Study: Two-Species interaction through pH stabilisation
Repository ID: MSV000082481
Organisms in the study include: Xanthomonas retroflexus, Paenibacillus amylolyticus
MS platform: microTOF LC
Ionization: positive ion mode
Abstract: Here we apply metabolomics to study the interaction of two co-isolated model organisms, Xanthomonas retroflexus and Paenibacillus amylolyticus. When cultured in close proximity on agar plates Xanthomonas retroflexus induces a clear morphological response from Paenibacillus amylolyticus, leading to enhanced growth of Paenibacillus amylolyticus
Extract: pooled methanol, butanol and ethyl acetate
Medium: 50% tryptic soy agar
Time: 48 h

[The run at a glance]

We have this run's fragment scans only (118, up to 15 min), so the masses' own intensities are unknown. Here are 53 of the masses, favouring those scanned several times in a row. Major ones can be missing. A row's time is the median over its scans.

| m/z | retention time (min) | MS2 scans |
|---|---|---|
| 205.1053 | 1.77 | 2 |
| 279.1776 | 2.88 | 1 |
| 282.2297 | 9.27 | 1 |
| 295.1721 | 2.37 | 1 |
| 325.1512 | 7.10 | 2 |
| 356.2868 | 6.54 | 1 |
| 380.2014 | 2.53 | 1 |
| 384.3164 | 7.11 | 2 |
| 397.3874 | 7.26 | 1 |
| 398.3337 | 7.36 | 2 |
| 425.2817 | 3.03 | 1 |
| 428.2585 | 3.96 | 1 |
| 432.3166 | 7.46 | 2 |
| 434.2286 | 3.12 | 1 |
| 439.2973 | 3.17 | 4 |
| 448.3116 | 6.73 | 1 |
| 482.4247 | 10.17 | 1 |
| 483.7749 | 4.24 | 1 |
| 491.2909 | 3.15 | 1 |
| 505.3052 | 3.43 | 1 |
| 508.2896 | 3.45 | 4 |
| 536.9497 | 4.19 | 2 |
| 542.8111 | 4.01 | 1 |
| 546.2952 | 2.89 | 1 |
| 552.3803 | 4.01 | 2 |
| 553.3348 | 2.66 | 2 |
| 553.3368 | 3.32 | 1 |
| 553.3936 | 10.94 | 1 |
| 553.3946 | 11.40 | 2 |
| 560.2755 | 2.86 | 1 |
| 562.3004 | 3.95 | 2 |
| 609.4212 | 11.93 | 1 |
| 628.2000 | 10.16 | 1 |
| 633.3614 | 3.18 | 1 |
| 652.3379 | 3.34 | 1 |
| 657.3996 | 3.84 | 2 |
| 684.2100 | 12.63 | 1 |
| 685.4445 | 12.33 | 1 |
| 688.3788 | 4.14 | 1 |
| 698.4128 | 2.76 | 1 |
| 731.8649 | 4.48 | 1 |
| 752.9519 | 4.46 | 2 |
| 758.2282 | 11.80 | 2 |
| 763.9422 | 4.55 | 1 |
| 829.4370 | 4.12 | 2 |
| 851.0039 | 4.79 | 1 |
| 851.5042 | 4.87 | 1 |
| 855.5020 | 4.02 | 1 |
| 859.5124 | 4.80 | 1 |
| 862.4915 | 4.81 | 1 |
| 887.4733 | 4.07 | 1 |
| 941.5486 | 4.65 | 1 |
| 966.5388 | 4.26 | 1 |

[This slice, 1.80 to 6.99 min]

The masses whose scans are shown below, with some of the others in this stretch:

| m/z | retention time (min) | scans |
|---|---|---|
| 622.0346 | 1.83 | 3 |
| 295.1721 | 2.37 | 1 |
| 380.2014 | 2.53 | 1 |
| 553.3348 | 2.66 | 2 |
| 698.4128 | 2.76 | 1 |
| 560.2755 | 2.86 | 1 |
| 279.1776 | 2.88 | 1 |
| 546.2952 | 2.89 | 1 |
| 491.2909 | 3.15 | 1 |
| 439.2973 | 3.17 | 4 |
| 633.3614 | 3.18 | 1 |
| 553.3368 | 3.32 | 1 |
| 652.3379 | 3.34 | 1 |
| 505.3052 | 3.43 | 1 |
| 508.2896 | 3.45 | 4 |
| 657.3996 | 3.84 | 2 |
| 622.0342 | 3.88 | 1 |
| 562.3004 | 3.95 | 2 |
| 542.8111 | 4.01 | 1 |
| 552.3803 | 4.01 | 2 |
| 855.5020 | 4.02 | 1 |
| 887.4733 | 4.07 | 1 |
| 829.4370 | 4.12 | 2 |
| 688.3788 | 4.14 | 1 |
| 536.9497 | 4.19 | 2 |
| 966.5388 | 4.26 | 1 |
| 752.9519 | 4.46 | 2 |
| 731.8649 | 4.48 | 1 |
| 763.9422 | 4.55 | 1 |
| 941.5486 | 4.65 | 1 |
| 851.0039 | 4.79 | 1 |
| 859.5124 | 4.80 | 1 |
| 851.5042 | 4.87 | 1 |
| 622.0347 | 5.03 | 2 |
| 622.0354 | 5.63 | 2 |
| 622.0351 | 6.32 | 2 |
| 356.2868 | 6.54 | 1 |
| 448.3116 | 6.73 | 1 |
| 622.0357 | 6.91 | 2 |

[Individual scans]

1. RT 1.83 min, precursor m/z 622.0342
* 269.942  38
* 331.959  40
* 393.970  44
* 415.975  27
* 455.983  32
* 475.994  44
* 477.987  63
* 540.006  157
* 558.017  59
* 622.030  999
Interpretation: Reads as inorganic or metal-containing ion. A better scan would help confirm this. Confidence 0.74.

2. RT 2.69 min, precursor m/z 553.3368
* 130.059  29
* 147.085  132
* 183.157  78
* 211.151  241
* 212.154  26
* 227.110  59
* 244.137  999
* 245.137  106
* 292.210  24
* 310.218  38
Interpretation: Tentative composition C26H45N6O7+. Confidence 0.54.
Peaks: m/z 244.137 C15H18NO2+
Candidates for C26H44N6O7 [M+H]+, with the chance of each: 0.22 CC(C)CC(N)C(=O)N1CCCC1C(=O)NC(C(=O)N1CCCC1C(=O)NC(CCC(N)=O)C(=O)O)C(C)C; 0.78 not listed

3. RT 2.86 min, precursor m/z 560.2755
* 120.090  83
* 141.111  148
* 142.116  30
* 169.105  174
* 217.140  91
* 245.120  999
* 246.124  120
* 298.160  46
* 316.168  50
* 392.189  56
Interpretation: [M+H]+ of C27H37N5O8; a weak lead is CC(N)C(=O)N1CCCC1C(=O)NC(Cc1ccccc1)C(=O)N1CCCC1C(=O)NC(CCC(=O)O)C(=O)O or something close to it. A better scan would help confirm this. Confidence 0.70.
Peaks: m/z 392.189 C24H26NO4+; m/z 245.120 C15H17O3+

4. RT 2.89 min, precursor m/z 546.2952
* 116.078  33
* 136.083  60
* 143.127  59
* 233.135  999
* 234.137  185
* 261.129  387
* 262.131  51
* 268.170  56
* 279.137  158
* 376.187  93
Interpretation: [M+H]+ of C27H39N5O7; a weak lead is CC(N)C(=O)NC(C(=O)N1CCCC1C(=O)NC(Cc1ccc(O)cc1)C(=O)N1CCCC1C(=O)O)C(C)C or something close to it. Confidence 0.54. Class: Polypeptides. A better scan would help confirm this.
Peaks: m/z 261.129 C19H17O+; m/z 233.135 C18H17+

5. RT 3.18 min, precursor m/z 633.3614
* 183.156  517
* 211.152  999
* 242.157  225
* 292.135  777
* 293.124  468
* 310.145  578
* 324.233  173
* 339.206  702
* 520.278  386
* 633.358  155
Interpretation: C31H49N6O8+; most likely C31H48N6O8 as [M+H]+. No structure assigned. A better scan would help confirm this. Confidence 0.80.
Peaks: m/z 633.358 precursor; m/z 292.135 C19H18NO2+; m/z 242.157 C16H20NO+

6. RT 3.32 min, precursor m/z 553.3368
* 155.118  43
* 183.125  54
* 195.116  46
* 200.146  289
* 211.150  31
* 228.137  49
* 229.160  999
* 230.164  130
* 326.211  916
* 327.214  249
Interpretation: [M+H]+ of C26H44N6O7; a weak lead is CCC(C)C(NC(=O)C(N)CC(N)=O)C(=O)N1CCCC1C(=O)N1CCCC1C(=O)NC(CC(C)C)C(=O)O or something close to it. Confidence 0.51. Class: Polypeptides. A better scan would help confirm this.
Peaks: m/z 229.160 C16H21O+; m/z 228.137 C10H18N3O3+; m/z 200.146 C14H18N+; m/z 195.116 C15H15+; m/z 183.125 C8H15N4O+
Candidates for C26H44N6O7 [M+H]+, with the chance of each: 0.29 CCC(C)C(NC(=O)C(N)CC(N)=O)C(=O)N1CCCC1C(=O)N1CCCC1C(=O)NC(CC(C)C)C(=O)O; 0.04 CCC(C)C(NC(=O)C1CCCN1C(=O)C1CCCN1C(=O)C(NC(=O)C(N)CC(N)=O)C(C)CC)C(=O)O (in silico); 0.67 not listed

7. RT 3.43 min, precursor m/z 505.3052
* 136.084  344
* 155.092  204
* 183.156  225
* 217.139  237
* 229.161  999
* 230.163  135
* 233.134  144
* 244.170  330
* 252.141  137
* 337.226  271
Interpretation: [M+H]+ of C26H40N4O6; a weak lead is CCC(C)C(NC(=O)C1CCCN1C(=O)C(NC(=O)C(N)Cc1ccc(O)cc1)C(C)CC)C(=O)O or something close to it. A better scan would help confirm this. Confidence 0.51.
Peaks: m/z 252.141 C17H18NO+; m/z 244.170 C16H22NO+; m/z 233.134 C18H17+; m/z 229.161 C16H21O+; m/z 155.092 C6H11N4O+
Candidates for C26H40N4O6 [M+H]+, with the chance of each: 0.31 CCC(C)C(NC(=O)C1CCCN1C(=O)C(NC(=O)C(N)Cc1ccc(O)cc1)C(C)CC)C(=O)O; 0.03 CCC(C)C(NC(=O)C1CCCN1C(=O)C(CC(C)C)NC(=O)C(N)Cc1ccc(O)cc1)C(=O)O (in silico); 0.66 not listed

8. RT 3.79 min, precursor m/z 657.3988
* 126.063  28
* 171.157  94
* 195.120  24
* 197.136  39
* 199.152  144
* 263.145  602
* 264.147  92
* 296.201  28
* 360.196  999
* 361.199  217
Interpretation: [M+H]+ of C34H52N6O7; probably CC(C)C(N)C(=O)NC(C(=O)NC(C(=O)N1CCCC1C(=O)N1CCCC1C(=O)NC(Cc1ccccc1)C(=O)O)C(C)C)C(C)C or a near isomer. Confidence 0.76.

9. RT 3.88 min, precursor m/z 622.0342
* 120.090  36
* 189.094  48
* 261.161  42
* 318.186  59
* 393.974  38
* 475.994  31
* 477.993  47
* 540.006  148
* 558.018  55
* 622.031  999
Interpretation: Reads as inorganic or metal-containing ion. Confidence 0.80.

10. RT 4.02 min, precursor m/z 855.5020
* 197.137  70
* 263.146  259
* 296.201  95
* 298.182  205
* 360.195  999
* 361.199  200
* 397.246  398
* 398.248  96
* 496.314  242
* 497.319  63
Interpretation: C43H67N8O10+; most likely C43H66N8O10 as [M+H]+. No structure assigned. Confidence 0.72.
Candidates for C43H66N8O10 [M+H]+, with the chance of each: 0.16 CC(C)C(NC(=O)C(NC(=O)C1CCCN1C(=O)C(N)C(C)O)C(C)C)C(=O)NC(C(=O)N1CCCC1C(=O)N1CCCC1C(=O)NC(Cc1ccccc1)C(=O)O)C(C)C; 0.84 not listed

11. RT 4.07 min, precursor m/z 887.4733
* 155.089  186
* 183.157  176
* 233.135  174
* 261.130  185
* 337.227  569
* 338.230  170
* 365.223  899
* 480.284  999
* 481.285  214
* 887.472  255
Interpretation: Tentative composition C46H63N8O10+. A better scan would help confirm this. Confidence 0.72.
Candidates for C46H62N8O10 [M+H]+, with the chance of each: 0.26 CCC(C)C(NC(=O)C1CCCN1C(=O)CNC(=O)C1CCCN1C(=O)C(Cc1ccccc1)NC(=O)C1CCCN1C(=O)C(N)Cc1ccc(O)cc1)C(=O)N1CCCC1C(=O)O; 0.74 not listed

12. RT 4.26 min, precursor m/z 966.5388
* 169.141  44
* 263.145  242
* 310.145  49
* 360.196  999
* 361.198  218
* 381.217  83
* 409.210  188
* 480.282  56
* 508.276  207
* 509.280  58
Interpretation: Tentative composition C48H72N9O12+. A better scan would help confirm this. Confidence 0.67.

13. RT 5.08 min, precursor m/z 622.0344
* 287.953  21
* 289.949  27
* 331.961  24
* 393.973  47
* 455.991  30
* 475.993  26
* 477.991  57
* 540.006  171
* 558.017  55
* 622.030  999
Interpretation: Reads as inorganic or metal-containing ion. A better scan would help confirm this. Confidence 0.65.

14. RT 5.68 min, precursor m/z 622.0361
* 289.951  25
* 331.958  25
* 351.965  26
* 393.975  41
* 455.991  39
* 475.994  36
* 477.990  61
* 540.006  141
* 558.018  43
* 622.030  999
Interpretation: Reads as inorganic or metal-containing ion. A better scan would help confirm this. Confidence 0.77.

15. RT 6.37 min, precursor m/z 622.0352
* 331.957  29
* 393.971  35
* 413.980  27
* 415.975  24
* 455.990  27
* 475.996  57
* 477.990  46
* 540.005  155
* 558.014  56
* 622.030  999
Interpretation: Reads as inorganic or metal-containing ion. A better scan would help confirm this. Confidence 0.73.

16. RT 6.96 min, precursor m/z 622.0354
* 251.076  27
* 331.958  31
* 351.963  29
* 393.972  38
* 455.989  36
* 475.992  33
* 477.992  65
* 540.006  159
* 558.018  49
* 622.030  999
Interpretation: Reads as inorganic or metal-containing ion. A better scan would help confirm this. Confidence 0.76.

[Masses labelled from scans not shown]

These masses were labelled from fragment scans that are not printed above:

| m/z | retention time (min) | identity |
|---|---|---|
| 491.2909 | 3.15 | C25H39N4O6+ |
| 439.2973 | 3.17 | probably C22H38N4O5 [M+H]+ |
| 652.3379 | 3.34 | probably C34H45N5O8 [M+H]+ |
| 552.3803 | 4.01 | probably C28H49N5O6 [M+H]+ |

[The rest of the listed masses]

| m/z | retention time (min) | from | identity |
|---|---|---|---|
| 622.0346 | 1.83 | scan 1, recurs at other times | probably an inorganic or metal-containing ion (perhaps background, or a peak's tail) |
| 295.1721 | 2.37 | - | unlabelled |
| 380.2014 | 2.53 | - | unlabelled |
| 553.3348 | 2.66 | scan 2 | tentatively C26H45N6O7+ |
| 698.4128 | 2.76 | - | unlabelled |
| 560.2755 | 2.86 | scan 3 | tentatively CC(N)C(=O)N1CCCC1C(=O)NC(Cc1ccccc1)C(=O)N1CCCC1C(=O)NC(CCC(=O)O)C(=O)O or an isomer, C27H37N5O8 [M+H]+ |
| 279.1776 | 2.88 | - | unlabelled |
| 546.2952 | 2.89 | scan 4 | tentatively CC(N)C(=O)NC(C(=O)N1CCCC1C(=O)NC(Cc1ccc(O)cc1)C(=O)N1CCCC1C(=O)O)C(C)C or an isomer, C27H39N5O7 [M+H]+ |
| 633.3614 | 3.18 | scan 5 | probably C31H48N6O8 [M+H]+ |
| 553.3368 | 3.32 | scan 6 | tentatively CCC(C)C(NC(=O)C(N)CC(N)=O)C(=O)N1CCCC1C(=O)N1CCCC1C(=O)NC(CC(C)C)C(=O)O or an isomer, C26H44N6O7 [M+H]+ |
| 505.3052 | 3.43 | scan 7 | tentatively CCC(C)C(NC(=O)C1CCCN1C(=O)C(NC(=O)C(N)Cc1ccc(O)cc1)C(C)CC)C(=O)O or an isomer, C26H40N4O6 [M+H]+ |
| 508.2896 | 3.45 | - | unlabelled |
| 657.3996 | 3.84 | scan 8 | likely CC(C)C(N)C(=O)NC(C(=O)NC(C(=O)N1CCCC1C(=O)N1CCCC1C(=O)NC(Cc1ccccc1)C(=O)O)C(C)C)C(C)C or an isomer, C34H52N6O7 [M+H]+ |
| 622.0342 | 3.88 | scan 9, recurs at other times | probably an inorganic or metal-containing ion (perhaps background, or a peak's tail) |
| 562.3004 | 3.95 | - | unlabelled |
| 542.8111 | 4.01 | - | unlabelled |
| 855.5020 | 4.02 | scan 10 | probably C43H66N8O10 [M+H]+ |
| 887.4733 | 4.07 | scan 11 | tentatively C46H63N8O10+ |
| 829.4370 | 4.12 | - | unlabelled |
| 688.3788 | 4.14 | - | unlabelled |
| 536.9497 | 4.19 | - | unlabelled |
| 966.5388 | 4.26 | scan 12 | tentatively C48H72N9O12+ |
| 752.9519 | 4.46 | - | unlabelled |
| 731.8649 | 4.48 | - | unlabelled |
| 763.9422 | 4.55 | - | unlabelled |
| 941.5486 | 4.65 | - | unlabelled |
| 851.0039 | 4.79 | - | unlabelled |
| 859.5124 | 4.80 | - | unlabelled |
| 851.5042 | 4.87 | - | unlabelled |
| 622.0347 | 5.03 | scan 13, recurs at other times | probably an inorganic or metal-containing ion (perhaps background, or a peak's tail) |
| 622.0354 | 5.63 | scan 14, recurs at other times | probably an inorganic or metal-containing ion (perhaps background, or a peak's tail) |
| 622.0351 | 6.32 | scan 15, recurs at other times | probably an inorganic or metal-containing ion (perhaps background, or a peak's tail) |
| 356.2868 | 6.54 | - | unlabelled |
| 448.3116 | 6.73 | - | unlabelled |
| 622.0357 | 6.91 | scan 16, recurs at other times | probably an inorganic or metal-containing ion (perhaps background, or a peak's tail) |